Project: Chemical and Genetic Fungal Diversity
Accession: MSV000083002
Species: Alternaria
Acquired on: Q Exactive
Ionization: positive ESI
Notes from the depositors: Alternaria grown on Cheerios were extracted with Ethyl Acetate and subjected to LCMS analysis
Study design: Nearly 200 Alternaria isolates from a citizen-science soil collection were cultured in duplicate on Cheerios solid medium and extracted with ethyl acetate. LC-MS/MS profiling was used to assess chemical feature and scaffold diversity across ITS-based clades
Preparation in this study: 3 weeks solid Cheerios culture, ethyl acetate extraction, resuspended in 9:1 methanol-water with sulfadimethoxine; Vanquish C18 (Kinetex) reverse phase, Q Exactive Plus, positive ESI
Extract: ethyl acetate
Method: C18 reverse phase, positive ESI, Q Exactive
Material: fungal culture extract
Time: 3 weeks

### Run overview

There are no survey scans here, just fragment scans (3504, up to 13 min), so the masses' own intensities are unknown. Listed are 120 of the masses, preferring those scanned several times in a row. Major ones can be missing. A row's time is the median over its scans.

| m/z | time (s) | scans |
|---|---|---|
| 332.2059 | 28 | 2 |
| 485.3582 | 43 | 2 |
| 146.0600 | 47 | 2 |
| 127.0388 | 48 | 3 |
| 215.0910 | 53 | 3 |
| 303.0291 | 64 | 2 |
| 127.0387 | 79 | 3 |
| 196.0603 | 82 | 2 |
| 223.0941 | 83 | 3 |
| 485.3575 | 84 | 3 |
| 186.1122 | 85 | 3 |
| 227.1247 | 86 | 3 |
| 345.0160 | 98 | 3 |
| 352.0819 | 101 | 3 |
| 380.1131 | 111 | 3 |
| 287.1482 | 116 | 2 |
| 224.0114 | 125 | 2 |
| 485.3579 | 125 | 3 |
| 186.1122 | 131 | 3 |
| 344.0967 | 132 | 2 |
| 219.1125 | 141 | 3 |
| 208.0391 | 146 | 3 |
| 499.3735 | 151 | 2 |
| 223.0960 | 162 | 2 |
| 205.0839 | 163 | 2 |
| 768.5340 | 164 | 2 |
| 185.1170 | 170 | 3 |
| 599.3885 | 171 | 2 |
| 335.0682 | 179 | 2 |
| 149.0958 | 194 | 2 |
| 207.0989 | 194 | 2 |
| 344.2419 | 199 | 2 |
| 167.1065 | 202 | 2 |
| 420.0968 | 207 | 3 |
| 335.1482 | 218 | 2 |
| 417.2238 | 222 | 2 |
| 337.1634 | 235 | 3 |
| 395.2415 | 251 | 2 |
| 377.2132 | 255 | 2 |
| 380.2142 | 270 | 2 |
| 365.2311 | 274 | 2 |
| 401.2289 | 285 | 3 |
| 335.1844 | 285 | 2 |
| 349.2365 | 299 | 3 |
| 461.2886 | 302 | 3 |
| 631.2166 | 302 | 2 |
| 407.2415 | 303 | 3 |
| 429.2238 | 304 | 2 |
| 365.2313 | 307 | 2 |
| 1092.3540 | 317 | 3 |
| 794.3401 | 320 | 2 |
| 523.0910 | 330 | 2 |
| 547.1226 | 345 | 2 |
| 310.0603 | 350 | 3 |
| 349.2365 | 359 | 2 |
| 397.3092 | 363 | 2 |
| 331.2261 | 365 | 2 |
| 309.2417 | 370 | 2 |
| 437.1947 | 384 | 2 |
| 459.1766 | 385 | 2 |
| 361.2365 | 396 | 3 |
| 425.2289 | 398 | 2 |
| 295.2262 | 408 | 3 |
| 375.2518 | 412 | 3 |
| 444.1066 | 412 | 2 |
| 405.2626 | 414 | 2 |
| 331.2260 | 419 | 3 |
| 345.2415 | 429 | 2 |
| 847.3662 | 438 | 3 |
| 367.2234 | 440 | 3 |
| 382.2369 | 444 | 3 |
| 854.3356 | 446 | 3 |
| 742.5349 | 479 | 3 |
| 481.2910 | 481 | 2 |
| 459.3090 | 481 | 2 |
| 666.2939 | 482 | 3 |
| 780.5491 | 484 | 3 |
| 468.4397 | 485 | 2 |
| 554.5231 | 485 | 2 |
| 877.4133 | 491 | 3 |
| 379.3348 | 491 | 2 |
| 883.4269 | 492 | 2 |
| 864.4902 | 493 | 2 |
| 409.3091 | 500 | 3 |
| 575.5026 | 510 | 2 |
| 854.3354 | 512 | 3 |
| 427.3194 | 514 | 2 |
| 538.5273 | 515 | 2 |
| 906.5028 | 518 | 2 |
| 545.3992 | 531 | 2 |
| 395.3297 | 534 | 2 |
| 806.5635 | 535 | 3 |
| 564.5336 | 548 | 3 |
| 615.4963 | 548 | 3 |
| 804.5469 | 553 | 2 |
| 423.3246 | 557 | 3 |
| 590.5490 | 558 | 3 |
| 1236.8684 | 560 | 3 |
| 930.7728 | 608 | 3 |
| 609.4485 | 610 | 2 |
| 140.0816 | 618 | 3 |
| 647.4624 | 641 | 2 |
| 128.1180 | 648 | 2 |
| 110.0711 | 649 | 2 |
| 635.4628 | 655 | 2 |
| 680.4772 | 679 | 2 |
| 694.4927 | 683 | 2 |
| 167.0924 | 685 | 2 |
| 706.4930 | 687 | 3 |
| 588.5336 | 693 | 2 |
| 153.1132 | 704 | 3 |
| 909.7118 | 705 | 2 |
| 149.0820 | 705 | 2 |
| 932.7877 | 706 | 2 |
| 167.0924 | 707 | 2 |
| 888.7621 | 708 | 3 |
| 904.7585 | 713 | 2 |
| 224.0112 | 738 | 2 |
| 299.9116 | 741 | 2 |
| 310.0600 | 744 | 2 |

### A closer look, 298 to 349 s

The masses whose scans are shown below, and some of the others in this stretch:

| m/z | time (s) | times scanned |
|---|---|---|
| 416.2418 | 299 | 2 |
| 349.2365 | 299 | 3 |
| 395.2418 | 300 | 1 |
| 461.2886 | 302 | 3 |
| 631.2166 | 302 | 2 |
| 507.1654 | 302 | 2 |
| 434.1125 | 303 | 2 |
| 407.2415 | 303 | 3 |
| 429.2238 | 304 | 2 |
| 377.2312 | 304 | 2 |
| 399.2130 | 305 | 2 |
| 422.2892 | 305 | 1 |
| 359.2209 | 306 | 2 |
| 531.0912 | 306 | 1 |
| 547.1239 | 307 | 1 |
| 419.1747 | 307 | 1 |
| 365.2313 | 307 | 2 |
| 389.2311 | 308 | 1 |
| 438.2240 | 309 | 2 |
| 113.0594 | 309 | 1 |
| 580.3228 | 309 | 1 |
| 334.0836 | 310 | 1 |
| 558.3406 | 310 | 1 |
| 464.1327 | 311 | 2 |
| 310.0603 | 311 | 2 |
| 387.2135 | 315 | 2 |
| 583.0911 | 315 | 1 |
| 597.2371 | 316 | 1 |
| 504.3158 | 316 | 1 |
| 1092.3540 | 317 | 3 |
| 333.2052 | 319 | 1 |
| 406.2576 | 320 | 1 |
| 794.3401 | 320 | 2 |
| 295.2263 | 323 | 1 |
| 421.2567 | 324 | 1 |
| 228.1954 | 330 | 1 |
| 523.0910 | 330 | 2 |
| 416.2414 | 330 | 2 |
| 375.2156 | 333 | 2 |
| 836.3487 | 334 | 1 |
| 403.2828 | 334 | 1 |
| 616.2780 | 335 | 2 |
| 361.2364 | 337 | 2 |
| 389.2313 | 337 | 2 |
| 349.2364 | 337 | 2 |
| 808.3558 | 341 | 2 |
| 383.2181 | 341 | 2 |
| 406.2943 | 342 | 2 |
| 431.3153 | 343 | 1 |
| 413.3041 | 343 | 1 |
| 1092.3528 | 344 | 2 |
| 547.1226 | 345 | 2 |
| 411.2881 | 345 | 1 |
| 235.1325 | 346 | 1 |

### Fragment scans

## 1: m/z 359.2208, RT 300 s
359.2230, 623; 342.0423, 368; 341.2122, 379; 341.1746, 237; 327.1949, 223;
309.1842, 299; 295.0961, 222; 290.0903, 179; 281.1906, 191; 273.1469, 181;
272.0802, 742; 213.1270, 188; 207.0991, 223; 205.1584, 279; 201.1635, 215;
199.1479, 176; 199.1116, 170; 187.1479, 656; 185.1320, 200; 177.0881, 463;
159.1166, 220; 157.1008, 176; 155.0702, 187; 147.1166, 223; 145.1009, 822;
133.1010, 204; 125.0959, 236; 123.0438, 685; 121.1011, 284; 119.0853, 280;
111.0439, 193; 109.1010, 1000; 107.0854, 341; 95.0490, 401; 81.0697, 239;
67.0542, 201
Ion formula C22H31O4+; adduct and structure open. Confidence 1.00.
Peak assignments: 67.0542 = C5H7+; 81.0697 = C6H9+; 95.0490 = C6H7O+; 107.0854 = C8H11+; 109.1010 = C8H13+; 111.0439 = C6H7O2+; 119.0853 = C9H11+; 121.1011 = C9H13+; 123.0438 = C7H7O2+; 125.0959 = C8H13O+; 133.1010 = C10H13+; 145.1009 = C11H13+; 147.1166 = C11H15+; 155.0702 = C8H11O3+; 157.1008 = C12H13+; 159.1166 = C12H15+; 185.1320 = C14H17+; 187.1479 = C14H19+; 199.1116 = C14H15O+; 199.1479 = C15H19+; 201.1635 = C15H21+; 205.1584 = C14H21O+; 213.1270 = C15H17O+; 309.1842 = C21H25O2+; 327.1949 = C21H27O3+ (loss of CH4O); 359.2230 = C22H31O4+ precursor

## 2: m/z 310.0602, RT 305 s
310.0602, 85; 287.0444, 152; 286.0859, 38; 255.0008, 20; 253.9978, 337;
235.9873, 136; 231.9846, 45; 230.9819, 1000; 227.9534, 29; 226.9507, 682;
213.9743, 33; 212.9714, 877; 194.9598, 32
Reads as inorganic or metal-containing ion. Confidence 0.80.

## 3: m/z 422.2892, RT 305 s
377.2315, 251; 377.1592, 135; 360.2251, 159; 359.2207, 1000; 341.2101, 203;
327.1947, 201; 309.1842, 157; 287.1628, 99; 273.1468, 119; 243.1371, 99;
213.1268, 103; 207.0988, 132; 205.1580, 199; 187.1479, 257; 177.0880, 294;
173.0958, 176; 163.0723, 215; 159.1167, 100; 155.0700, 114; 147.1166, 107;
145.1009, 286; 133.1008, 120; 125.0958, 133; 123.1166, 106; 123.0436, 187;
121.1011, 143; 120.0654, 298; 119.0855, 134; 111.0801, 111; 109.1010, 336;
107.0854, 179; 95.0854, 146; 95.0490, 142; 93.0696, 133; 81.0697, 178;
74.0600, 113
Ion formula C24H40NO5+; adduct and structure open. Confidence 0.96.
Peak assignments: 81.0697 = C6H9+; 93.0696 = C7H9+; 95.0490 = C6H7O+; 95.0854 = C7H11+; 107.0854 = C8H11+; 109.1010 = C8H13+; 111.0801 = C7H11O+; 119.0855 = C9H11+; 121.1011 = C9H13+; 123.0436 = C7H7O2+; 123.1166 = C9H15+; 125.0958 = C8H13O+; 133.1008 = C10H13+; 145.1009 = C11H13+; 147.1166 = C11H15+; 155.0700 = C8H11O3+; 159.1167 = C12H15+; 173.0958 = C12H13O+; 187.1479 = C14H19+; 205.1580 = C14H21O+; 213.1268 = C15H17O+; 309.1842 = C21H25O2+; 327.1947 = C21H27O3+; 341.2101 = C22H29O3+; 359.2207 = C22H31O4+; 377.2315 = C22H33O5+ (loss of C2H7N)

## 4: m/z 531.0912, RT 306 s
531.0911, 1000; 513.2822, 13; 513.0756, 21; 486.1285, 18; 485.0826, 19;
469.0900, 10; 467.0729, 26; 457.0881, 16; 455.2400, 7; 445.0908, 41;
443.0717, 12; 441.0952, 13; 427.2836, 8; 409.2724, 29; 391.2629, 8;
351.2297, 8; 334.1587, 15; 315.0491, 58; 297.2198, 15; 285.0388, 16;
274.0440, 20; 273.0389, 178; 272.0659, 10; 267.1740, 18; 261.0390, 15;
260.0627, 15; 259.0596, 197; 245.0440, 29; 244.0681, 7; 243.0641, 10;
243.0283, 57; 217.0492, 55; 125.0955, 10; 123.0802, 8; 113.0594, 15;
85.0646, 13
Likely formula C28H18O11 ([M+H]+, ion C28H19O11+). Confidence 0.93.
Chance of each structure for C28H18O11 [M+H]+: dialtenuisol, COc1cc(O)c2c(=O)oc3c(-c4c(O)cc5c(c4O)c(=O)oc4cc(O)cc(C)c45)c(O)c(O)cc3c2c1 0.22; Ustilaginoidin B, Cc1cc(=O)c2c(O)c3c(O)cc(O)c(-c4c(O)cc(O)c5c(O)c6c(=O)cc(CO)oc6cc45)c3cc2o1 0.06; something else 0.72
Peak assignments: 217.0492 = C12H9O4+; 243.0283 = C13H7O5+; 243.0641 = C14H11O4+; 245.0440 = C13H9O5+; 259.0596 = C14H11O5+; 261.0390 = C13H9O6+; 273.0389 = C14H9O6+; 285.0388 = C15H9O6+; 315.0491 = C16H11O7+; 441.0952 = C26H17O7+ (loss of C2H2O4); 445.0908 = C25H17O8+ (loss of C3H2O3); 469.0900 = C27H17O8+ (loss of CH2O3); 531.0911 = C28H19O11+ precursor

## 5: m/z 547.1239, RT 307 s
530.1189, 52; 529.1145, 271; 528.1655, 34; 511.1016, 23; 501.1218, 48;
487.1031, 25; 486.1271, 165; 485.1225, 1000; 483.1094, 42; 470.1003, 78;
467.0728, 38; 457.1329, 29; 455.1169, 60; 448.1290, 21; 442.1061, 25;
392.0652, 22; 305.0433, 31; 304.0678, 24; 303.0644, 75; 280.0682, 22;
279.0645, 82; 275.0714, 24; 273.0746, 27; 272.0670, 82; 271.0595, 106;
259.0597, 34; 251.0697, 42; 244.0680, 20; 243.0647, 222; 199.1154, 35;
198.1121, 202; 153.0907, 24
Likely formula C29H22O11 ([M+H]+, ion C29H23O11+). Confidence 0.79.
Peak assignments: 243.0647 = C14H11O4+; 251.0697 = C16H11O3+; 271.0595 = C15H11O5+; 279.0645 = C17H11O4+; 303.0644 = C19H11O4+; 485.1225 = C28H21O8+ (loss of CH2O3)

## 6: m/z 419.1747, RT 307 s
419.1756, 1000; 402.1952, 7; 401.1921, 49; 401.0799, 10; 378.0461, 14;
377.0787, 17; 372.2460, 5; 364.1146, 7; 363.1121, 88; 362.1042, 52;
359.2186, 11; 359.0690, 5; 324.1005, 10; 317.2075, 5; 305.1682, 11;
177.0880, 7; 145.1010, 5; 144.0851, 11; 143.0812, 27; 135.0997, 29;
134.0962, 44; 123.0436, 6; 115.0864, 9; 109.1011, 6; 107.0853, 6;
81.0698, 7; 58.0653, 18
Precursor loses C4H8 to 363.1121. Low-mass fragments fit 145.1010 C11H13+, 143.0812 C6H11N2O2+, 134.0962 C9H12N+, 123.0436 C7H7O2+, 115.0864 C5H11N2O+, 109.1011 C8H13+, 107.0853 C8H11+, 81.0698 C6H9+, 58.0653 C3H8N+.

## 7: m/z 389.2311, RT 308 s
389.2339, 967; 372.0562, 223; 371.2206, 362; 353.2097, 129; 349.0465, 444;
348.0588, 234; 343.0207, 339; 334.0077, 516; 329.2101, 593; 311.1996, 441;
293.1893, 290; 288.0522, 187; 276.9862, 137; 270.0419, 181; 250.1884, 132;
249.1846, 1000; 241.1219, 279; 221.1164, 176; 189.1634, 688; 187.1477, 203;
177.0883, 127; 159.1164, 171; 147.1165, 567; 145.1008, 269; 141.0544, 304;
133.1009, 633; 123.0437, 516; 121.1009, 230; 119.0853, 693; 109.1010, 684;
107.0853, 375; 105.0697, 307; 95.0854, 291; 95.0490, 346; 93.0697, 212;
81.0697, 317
Candidate ion formulas, none certain: C23H33O5+ 0.91. Assuming C23H33O5+: fragment formulas: 371.2206 C23H31O4+, 353.2097 C23H29O3+, 329.2101 C21H29O3+, 311.1996 C21H27O2+, 293.1893 C21H25O+, 249.1846 C16H25O2+, 241.1219 C16H17O2+, 221.1164 C13H17O3+, 189.1634 C14H21+, 187.1477 C14H19+, 159.1164 C12H15+, 147.1165 C11H15+, 145.1008 C11H13+, 141.0544 C7H9O3+, 133.1009 C10H13+, 123.0437 C7H7O2+, 121.1009 C9H13+, 119.0853 C9H11+, 109.1010 C8H13+, 107.0853 C8H11+, 105.0697 C8H9+, 95.0854 C7H11+, 95.0490 C6H7O+, 93.0697 C7H9+, 81.0697 C6H9+. Precursor loses H2O to 371.2206, 2 H2O to 353.2097, C2H4O2 to 329.2101.

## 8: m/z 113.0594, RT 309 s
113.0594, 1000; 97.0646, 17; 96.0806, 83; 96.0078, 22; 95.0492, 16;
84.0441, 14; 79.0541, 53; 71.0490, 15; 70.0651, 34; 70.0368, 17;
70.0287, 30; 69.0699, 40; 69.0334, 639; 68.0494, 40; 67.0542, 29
[M+H-H2O]+ of C6H10O3; best candidate, uncertain: (Hydroxyethyl)methacrylate, C=C(C)C(=O)OCCO. Confidence 0.67.
Chance of each structure for C6H10O3 [M+H-H2O]+: (Hydroxyethyl)methacrylate, C=C(C)C(=O)OCCO 0.67; something else 0.33
Peak assignments: 67.0542 = C5H7+ (loss of CH2O2); 69.0334 = C4H5O+ (loss of C2H4O); 69.0699 = C5H9+ (loss of CO2); 113.0594 = C6H9O2+ precursor

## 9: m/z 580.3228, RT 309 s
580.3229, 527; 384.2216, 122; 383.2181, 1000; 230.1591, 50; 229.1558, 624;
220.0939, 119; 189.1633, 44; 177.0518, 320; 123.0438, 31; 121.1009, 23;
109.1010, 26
Ion formula probably C32H47NNaO7+. Another ion of the same compound would help confirm this. Confidence 0.63.
Peak assignments: 177.0518 = C8H10NaO3+; 189.1633 = C14H21+; 220.0939 = C10H15NNaO3+; 229.1558 = C14H22NaO+; 383.2181 = C22H32NaO4+; 580.3229 = C32H47NNaO7+ precursor

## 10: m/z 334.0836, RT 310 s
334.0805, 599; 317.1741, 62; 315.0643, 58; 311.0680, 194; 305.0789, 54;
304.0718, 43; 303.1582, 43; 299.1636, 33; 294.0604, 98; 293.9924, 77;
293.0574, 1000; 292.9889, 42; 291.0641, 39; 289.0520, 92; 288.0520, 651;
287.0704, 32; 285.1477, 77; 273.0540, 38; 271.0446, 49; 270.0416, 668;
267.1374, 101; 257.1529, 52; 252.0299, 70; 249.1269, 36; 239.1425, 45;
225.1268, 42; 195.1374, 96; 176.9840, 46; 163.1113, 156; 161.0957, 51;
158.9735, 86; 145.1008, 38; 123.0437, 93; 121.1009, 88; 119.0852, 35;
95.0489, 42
Low-mass fragments fit 163.1113 C11H15O+, 123.0437 C7H7O2+, 121.1009 C9H13+.

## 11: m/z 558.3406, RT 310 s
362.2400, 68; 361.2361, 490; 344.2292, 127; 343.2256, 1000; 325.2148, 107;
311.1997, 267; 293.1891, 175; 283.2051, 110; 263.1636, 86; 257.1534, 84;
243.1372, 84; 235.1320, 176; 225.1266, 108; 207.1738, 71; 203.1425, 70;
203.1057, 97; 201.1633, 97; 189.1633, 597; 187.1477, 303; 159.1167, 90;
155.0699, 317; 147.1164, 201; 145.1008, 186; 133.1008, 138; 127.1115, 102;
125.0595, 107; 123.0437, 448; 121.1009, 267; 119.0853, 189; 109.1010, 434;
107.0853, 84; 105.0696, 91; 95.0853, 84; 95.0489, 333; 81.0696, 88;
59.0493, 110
Ion formula probably C32H48NO7+. Another ion of the same compound would help confirm this. Confidence 0.66.
Peak assignments: 59.0493 = C3H7O+; 81.0696 = C6H9+; 95.0489 = C6H7O+; 95.0853 = C7H11+; 105.0696 = C8H9+; 107.0853 = C8H11+; 109.1010 = C8H13+; 119.0853 = C9H11+; 121.1009 = C9H13+; 123.0437 = C7H7O2+; 125.0595 = C7H9O2+; 127.1115 = C8H15O+; 133.1008 = C10H13+; 145.1008 = C11H13+; 147.1164 = C11H15+; 155.0699 = C8H11O3+; 159.1167 = C12H15+; 187.1477 = C14H19+; 189.1633 = C14H21+; 201.1633 = C15H21+; 203.1057 = C13H15O2+; 203.1425 = C14H19O+; 207.1738 = C14H23O+; 225.1266 = C16H17O+; 235.1320 = C14H19O3+; 243.1372 = C16H19O2+; 257.1534 = C17H21O2+; 263.1636 = C16H23O3+; 283.2051 = C20H27O+; 293.1891 = C21H25O+; 311.1997 = C21H27O2+; 325.2148 = C22H29O2+; 343.2256 = C22H31O3+; 361.2361 = C22H33O4+

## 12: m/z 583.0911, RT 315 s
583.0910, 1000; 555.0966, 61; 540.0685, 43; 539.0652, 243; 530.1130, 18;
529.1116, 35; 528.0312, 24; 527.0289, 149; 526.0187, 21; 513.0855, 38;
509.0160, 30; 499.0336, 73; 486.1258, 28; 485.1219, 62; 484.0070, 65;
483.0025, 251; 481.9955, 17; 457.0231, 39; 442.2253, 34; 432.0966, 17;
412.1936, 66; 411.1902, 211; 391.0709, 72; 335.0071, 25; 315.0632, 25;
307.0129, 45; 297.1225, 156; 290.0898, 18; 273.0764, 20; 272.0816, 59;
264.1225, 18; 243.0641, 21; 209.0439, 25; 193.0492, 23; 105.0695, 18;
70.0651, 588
Precursor loses CO to 555.0966, C4H8 to 527.0289. Low-mass fragments fit 70.0651 C4H8N+. Often a marker: 70.0651 (proline immonium); isomers are possible.

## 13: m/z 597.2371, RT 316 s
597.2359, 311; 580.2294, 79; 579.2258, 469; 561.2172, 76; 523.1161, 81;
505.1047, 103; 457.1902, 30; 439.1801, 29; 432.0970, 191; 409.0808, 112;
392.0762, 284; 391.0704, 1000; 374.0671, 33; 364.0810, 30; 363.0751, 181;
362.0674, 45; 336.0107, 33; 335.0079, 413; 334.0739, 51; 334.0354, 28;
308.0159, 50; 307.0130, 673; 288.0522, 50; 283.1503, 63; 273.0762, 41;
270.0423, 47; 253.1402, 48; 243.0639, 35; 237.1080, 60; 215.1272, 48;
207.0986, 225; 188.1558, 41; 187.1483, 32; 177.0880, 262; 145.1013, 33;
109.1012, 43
Formula only (level 4): ion C28H31F2N8O5+; adduct uncertain.
Peak assignments: 109.1012 = C8H13+; 177.0880 = C7H9N6+; 188.1558 = C9H19FN3+; 207.0986 = C8H11N6O+; 215.1272 = C11H19O4+; 237.1080 = C14H15F2O+; 273.0762 = C16H9N4O+; 288.0522 = C12H7FN5O3+; 362.0674 = C18H9FN5O3+; 561.2172 = C28H27F2N8O3+ (loss of 2 H2O); 579.2258 = C28H29F2N8O4+ (loss of H2O); 597.2359 = C28H31F2N8O5+ precursor

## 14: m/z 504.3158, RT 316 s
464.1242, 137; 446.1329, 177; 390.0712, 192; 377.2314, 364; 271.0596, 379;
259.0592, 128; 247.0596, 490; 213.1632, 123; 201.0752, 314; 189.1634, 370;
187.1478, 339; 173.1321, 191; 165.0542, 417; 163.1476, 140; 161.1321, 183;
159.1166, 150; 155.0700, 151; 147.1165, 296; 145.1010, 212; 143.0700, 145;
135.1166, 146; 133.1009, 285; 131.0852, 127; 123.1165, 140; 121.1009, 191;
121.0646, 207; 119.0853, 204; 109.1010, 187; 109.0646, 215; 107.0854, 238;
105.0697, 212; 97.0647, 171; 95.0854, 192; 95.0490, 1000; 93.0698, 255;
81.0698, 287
Likely formula C25H42O9 ([M+NH4]+, ion C25H46NO9+). Another ion of the same compound would help confirm this. Confidence 0.92.
Peak assignments: 81.0698 = C6H9+; 93.0698 = C7H9+; 95.0490 = C6H7O+; 95.0854 = C7H11+; 97.0647 = C6H9O+; 105.0697 = C8H9+; 107.0854 = C8H11+; 109.0646 = C7H9O+; 109.1010 = C8H13+; 119.0853 = C9H11+; 121.0646 = C8H9O+; 121.1009 = C9H13+; 123.1165 = C9H15+; 131.0852 = C10H11+; 133.1009 = C10H13+; 135.1166 = C10H15+; 143.0700 = C7H11O3+; 145.1010 = C11H13+; 147.1165 = C11H15+; 155.0700 = C8H11O3+; 159.1166 = C12H15+; 161.1321 = C12H17+; 163.1476 = C12H19+; 165.0542 = C9H9O3+; 173.1321 = C13H17+; 187.1478 = C14H19+; 189.1634 = C14H21+; 201.0752 = C9H13O5+; 213.1632 = C16H21+; 247.0596 = C13H11O5+; 259.0592 = C14H11O5+; 377.2314 = C22H33O5+

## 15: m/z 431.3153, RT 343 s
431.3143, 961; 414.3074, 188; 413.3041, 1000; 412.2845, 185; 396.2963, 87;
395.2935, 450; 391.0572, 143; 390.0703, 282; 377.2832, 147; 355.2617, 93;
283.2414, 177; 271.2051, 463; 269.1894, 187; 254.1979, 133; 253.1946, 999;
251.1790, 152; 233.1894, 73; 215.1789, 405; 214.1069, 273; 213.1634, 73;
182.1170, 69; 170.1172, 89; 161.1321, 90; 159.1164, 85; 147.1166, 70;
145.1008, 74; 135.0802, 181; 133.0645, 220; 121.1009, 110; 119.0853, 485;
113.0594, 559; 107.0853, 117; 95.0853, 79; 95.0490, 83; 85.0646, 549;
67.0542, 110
Ion formula probably C27H43O4+. Confidence 0.81. Class: Steroids and steroid derivatives.
Peak assignments: 67.0542 = C5H7+; 85.0646 = C5H9O+; 95.0490 = C6H7O+; 95.0853 = C7H11+; 107.0853 = C8H11+; 113.0594 = C6H9O2+; 119.0853 = C9H11+; 121.1009 = C9H13+; 133.0645 = C9H9O+; 135.0802 = C9H11O+; 145.1008 = C11H13+; 147.1166 = C11H15+; 159.1164 = C12H15+; 161.1321 = C12H17+; 213.1634 = C16H21+; 215.1789 = C16H23+; 233.1894 = C16H25O+; 253.1946 = C19H25+; 269.1894 = C19H25O+; 271.2051 = C19H27O+; 283.2414 = C21H31+; 355.2617 = C24H35O2+ (loss of C3H8O2); 377.2832 = C27H37O+ (loss of 3 H2O); 395.2935 = C27H39O2+ (loss of 2 H2O); 413.3041 = C27H41O3+ (loss of H2O); 431.3143 = C27H43O4+ precursor

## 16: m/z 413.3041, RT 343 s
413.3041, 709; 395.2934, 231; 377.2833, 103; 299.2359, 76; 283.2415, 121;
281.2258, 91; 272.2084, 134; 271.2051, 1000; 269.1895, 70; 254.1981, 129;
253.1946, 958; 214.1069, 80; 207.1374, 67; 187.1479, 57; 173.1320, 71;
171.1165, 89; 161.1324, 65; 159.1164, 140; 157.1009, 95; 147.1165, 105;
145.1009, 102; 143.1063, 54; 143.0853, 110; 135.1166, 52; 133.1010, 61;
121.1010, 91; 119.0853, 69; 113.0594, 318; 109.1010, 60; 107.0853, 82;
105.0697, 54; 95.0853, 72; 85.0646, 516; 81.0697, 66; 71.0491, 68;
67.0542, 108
Ion formula C27H41O3+; adduct and structure open. Confidence 0.99. Class: Steroids and steroid derivatives.
Peak assignments: 67.0542 = C5H7+; 71.0491 = C4H7O+; 81.0697 = C6H9+; 85.0646 = C5H9O+; 95.0853 = C7H11+; 105.0697 = C8H9+; 107.0853 = C8H11+; 109.1010 = C8H13+; 113.0594 = C6H9O2+; 119.0853 = C9H11+; 121.1010 = C9H13+; 133.1010 = C10H13+; 135.1166 = C10H15+; 143.0853 = C11H11+; 143.1063 = C8H15O2+; 145.1009 = C11H13+; 147.1165 = C11H15+; 157.1009 = C12H13+; 159.1164 = C12H15+; 161.1324 = C12H17+; 171.1165 = C13H15+; 173.1320 = C13H17+; 187.1479 = C14H19+; 207.1374 = C13H19O2+; 253.1946 = C19H25+; 269.1895 = C19H25O+; 271.2051 = C19H27O+; 281.2258 = C21H29+; 283.2415 = C21H31+; 299.2359 = C21H31O+; 377.2833 = C27H37O+ (loss of 2 H2O); 395.2934 = C27H39O2+ (loss of H2O); 413.3041 = C27H41O3+ precursor

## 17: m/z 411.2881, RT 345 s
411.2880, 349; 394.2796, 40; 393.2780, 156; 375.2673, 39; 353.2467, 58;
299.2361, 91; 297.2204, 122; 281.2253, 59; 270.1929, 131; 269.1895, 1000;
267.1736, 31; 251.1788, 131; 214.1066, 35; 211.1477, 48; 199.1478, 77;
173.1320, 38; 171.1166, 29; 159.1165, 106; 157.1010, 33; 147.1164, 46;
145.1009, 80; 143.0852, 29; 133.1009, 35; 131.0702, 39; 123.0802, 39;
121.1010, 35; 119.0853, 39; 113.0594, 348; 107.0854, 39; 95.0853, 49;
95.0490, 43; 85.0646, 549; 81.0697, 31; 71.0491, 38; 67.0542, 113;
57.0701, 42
Ion formula C27H39O3+; adduct and structure open. Confidence 1.00. Class: Steroids and steroid derivatives.
Peak assignments: 57.0701 = C4H9+; 67.0542 = C5H7+; 85.0646 = C5H9O+; 95.0490 = C6H7O+; 95.0853 = C7H11+; 113.0594 = C6H9O2+; 145.1009 = C11H13+; 147.1164 = C11H15+; 159.1165 = C12H15+; 199.1478 = C15H19+; 211.1477 = C16H19+; 251.1788 = C19H23+; 269.1895 = C19H25O+; 281.2253 = C21H29+; 297.2204 = C21H29O+; 299.2361 = C21H31O+; 353.2467 = C24H33O2+ (loss of C3H6O); 393.2780 = C27H37O2+ (loss of H2O); 411.2880 = C27H39O3+ precursor

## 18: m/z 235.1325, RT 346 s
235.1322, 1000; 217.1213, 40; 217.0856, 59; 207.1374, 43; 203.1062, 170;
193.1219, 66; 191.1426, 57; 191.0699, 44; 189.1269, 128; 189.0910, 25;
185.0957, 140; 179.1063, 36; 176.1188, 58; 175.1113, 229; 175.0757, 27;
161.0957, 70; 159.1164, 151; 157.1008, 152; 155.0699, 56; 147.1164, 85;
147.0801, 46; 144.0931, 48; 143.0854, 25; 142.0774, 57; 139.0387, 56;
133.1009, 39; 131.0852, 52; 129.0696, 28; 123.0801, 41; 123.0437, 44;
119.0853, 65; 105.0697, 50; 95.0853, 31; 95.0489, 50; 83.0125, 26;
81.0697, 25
Ion formula C14H19O3+; adduct and structure open. Confidence 1.00. Class: Pyrans.
Peak assignments: 81.0697 = C6H9+; 83.0125 = C4H3O2+; 95.0489 = C6H7O+; 95.0853 = C7H11+; 105.0697 = C8H9+; 119.0853 = C9H11+; 123.0437 = C7H7O2+; 123.0801 = C8H11O+; 129.0696 = C10H9+; 131.0852 = C10H11+; 133.1009 = C10H13+; 139.0387 = C7H7O3+ (loss of C7H12); 142.0774 = C11H10+•; 143.0854 = C11H11+ (loss of C3H8O3); 144.0931 = C11H12+•; 147.0801 = C10H11O+ (loss of C4H8O2); 147.1164 = C11H15+ (loss of C3H4O3); 155.0699 = C8H11O3+ (loss of C6H8); 157.1008 = C12H13+ (loss of C2H6O3); 159.1164 = C12H15+ (loss of C2H4O3); 161.0957 = C11H13O+ (loss of C3H6O2); 175.0757 = C11H11O2+ (loss of C3H8O); 175.1113 = C12H15O+ (loss of C2H4O2); 176.1188 = C12H16O+•; 179.1063 = C11H15O2+ (loss of C3H4O); 185.0957 = C13H13O+; 189.0910 = C12H13O2+ (loss of C2H6O); 189.1269 = C13H17O+ (loss of CH2O2); 191.0699 = C11H11O3+ (loss of C3H8); 191.1426 = C13H19O+ (loss of CO2); 193.1219 = C12H17O2+ (loss of C2H2O); 203.1062 = C13H15O2+ (loss of CH4O); 207.1374 = C13H19O2+ (loss of CO); 217.1213 = C14H17O2+ (loss of H2O); 235.1322 = C14H19O3+ precursor

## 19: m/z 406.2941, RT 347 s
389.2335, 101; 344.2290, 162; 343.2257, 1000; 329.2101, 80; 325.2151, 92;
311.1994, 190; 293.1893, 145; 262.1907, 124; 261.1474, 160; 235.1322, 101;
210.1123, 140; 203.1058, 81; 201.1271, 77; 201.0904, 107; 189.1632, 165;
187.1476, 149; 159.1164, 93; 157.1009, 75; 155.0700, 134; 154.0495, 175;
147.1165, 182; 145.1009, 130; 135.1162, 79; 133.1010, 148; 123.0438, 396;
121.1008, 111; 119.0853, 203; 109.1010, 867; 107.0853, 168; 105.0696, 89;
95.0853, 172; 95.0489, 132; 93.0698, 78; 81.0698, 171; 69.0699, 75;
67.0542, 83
Ion formula C24H40NO4+; adduct and structure open. Confidence 0.99. Class: Prenol lipids.
Peak assignments: 67.0542 = C5H7+; 69.0699 = C5H9+; 81.0698 = C6H9+; 93.0698 = C7H9+; 95.0489 = C6H7O+; 95.0853 = C7H11+; 105.0696 = C8H9+; 107.0853 = C8H11+; 109.1010 = C8H13+; 119.0853 = C9H11+; 121.1008 = C9H13+; 123.0438 = C7H7O2+; 133.1010 = C10H13+; 135.1162 = C10H15+; 145.1009 = C11H13+; 147.1165 = C11H15+; 154.0495 = C7H8NO3+; 155.0700 = C8H11O3+; 157.1009 = C12H13+; 159.1164 = C12H15+; 187.1476 = C14H19+; 189.1632 = C14H21+; 201.0904 = C13H13O2+; 201.1271 = C14H17O+; 203.1058 = C13H15O2+; 210.1123 = C11H16NO3+; 235.1322 = C14H19O3+; 261.1474 = C16H21O3+; 293.1893 = C21H25O+; 311.1994 = C21H27O2+; 325.2151 = C22H29O2+; 329.2101 = C21H29O3+; 343.2257 = C22H31O3+

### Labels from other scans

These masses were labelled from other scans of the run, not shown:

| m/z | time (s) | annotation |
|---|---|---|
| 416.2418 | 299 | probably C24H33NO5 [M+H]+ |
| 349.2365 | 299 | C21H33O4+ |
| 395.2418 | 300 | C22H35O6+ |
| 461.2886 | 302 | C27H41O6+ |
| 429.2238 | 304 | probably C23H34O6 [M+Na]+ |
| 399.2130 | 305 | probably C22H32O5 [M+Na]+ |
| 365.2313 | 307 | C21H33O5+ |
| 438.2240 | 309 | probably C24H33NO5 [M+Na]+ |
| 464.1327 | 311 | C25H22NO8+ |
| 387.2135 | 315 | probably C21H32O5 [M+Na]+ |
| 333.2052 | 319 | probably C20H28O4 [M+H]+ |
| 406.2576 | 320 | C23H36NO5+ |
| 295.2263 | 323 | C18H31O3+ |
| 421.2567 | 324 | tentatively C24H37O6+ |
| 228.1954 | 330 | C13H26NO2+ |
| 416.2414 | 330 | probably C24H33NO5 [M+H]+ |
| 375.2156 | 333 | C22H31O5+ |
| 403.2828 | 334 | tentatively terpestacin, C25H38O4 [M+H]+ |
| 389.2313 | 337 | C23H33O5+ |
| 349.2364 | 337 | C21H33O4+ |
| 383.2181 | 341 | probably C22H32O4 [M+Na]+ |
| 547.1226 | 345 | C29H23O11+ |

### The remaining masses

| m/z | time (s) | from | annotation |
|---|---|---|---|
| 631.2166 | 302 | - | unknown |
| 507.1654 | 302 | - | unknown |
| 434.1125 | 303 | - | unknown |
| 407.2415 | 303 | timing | probably [M+H]+ of the molecule that gives 429.2238 (C23H34O6) |
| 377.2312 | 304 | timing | probably [M+H]+ of the molecule that gives 399.2130 (C22H32O5) |
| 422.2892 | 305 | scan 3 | C24H40NO5+ |
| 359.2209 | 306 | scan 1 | C22H31O4+ |
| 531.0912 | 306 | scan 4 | probably C28H18O11 [M+H]+ |
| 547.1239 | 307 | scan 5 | probably C29H22O11 [M+H]+ |
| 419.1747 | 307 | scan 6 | unknown |
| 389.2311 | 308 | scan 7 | unknown |
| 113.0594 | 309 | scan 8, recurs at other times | tentatively (Hydroxyethyl)methacrylate, C6H10O3 [M+H-H2O]+, usually a lab contaminant (perhaps background, or a peak's tail) |
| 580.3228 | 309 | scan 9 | tentatively C32H47NNaO7+ |
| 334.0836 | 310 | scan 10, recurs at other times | unknown (perhaps background, or a peak's tail) |
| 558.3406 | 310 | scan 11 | tentatively C32H48NO7+ |
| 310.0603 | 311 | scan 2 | probably an inorganic or metal-containing ion |
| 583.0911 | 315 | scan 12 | unknown |
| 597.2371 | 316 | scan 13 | C28H31F2N8O5+ |
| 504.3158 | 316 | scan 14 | probably C25H42O9 [M+NH4]+ |
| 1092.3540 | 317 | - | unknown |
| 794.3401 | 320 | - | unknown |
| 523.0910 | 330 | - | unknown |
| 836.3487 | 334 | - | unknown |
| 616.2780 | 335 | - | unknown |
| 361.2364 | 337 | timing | probably [M+H]+ of the molecule that gives 383.2181 (C22H32O4) |
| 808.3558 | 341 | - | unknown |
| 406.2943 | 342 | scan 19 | C24H40NO4+ |
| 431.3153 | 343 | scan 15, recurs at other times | tentatively C27H43O4+ (perhaps background, or a peak's tail) |
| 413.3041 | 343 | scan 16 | C27H41O3+ |
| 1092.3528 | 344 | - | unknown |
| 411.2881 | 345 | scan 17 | C27H39O3+ |
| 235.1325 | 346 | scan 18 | C14H19O3+ |

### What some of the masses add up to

- At 304 s, 2 masses probably come from one molecule, C23H34O6: 429.2238 [M+Na]+ and 407.2415 [M+H]+.
- At 305 s, 2 masses probably come from one molecule, C22H32O5: 399.2130 [M+Na]+ and 377.2312 [M+H]+.
- At 341 s, 2 masses probably come from one molecule, C22H32O4: 383.2181 [M+Na]+ and 361.2364 [M+H]+.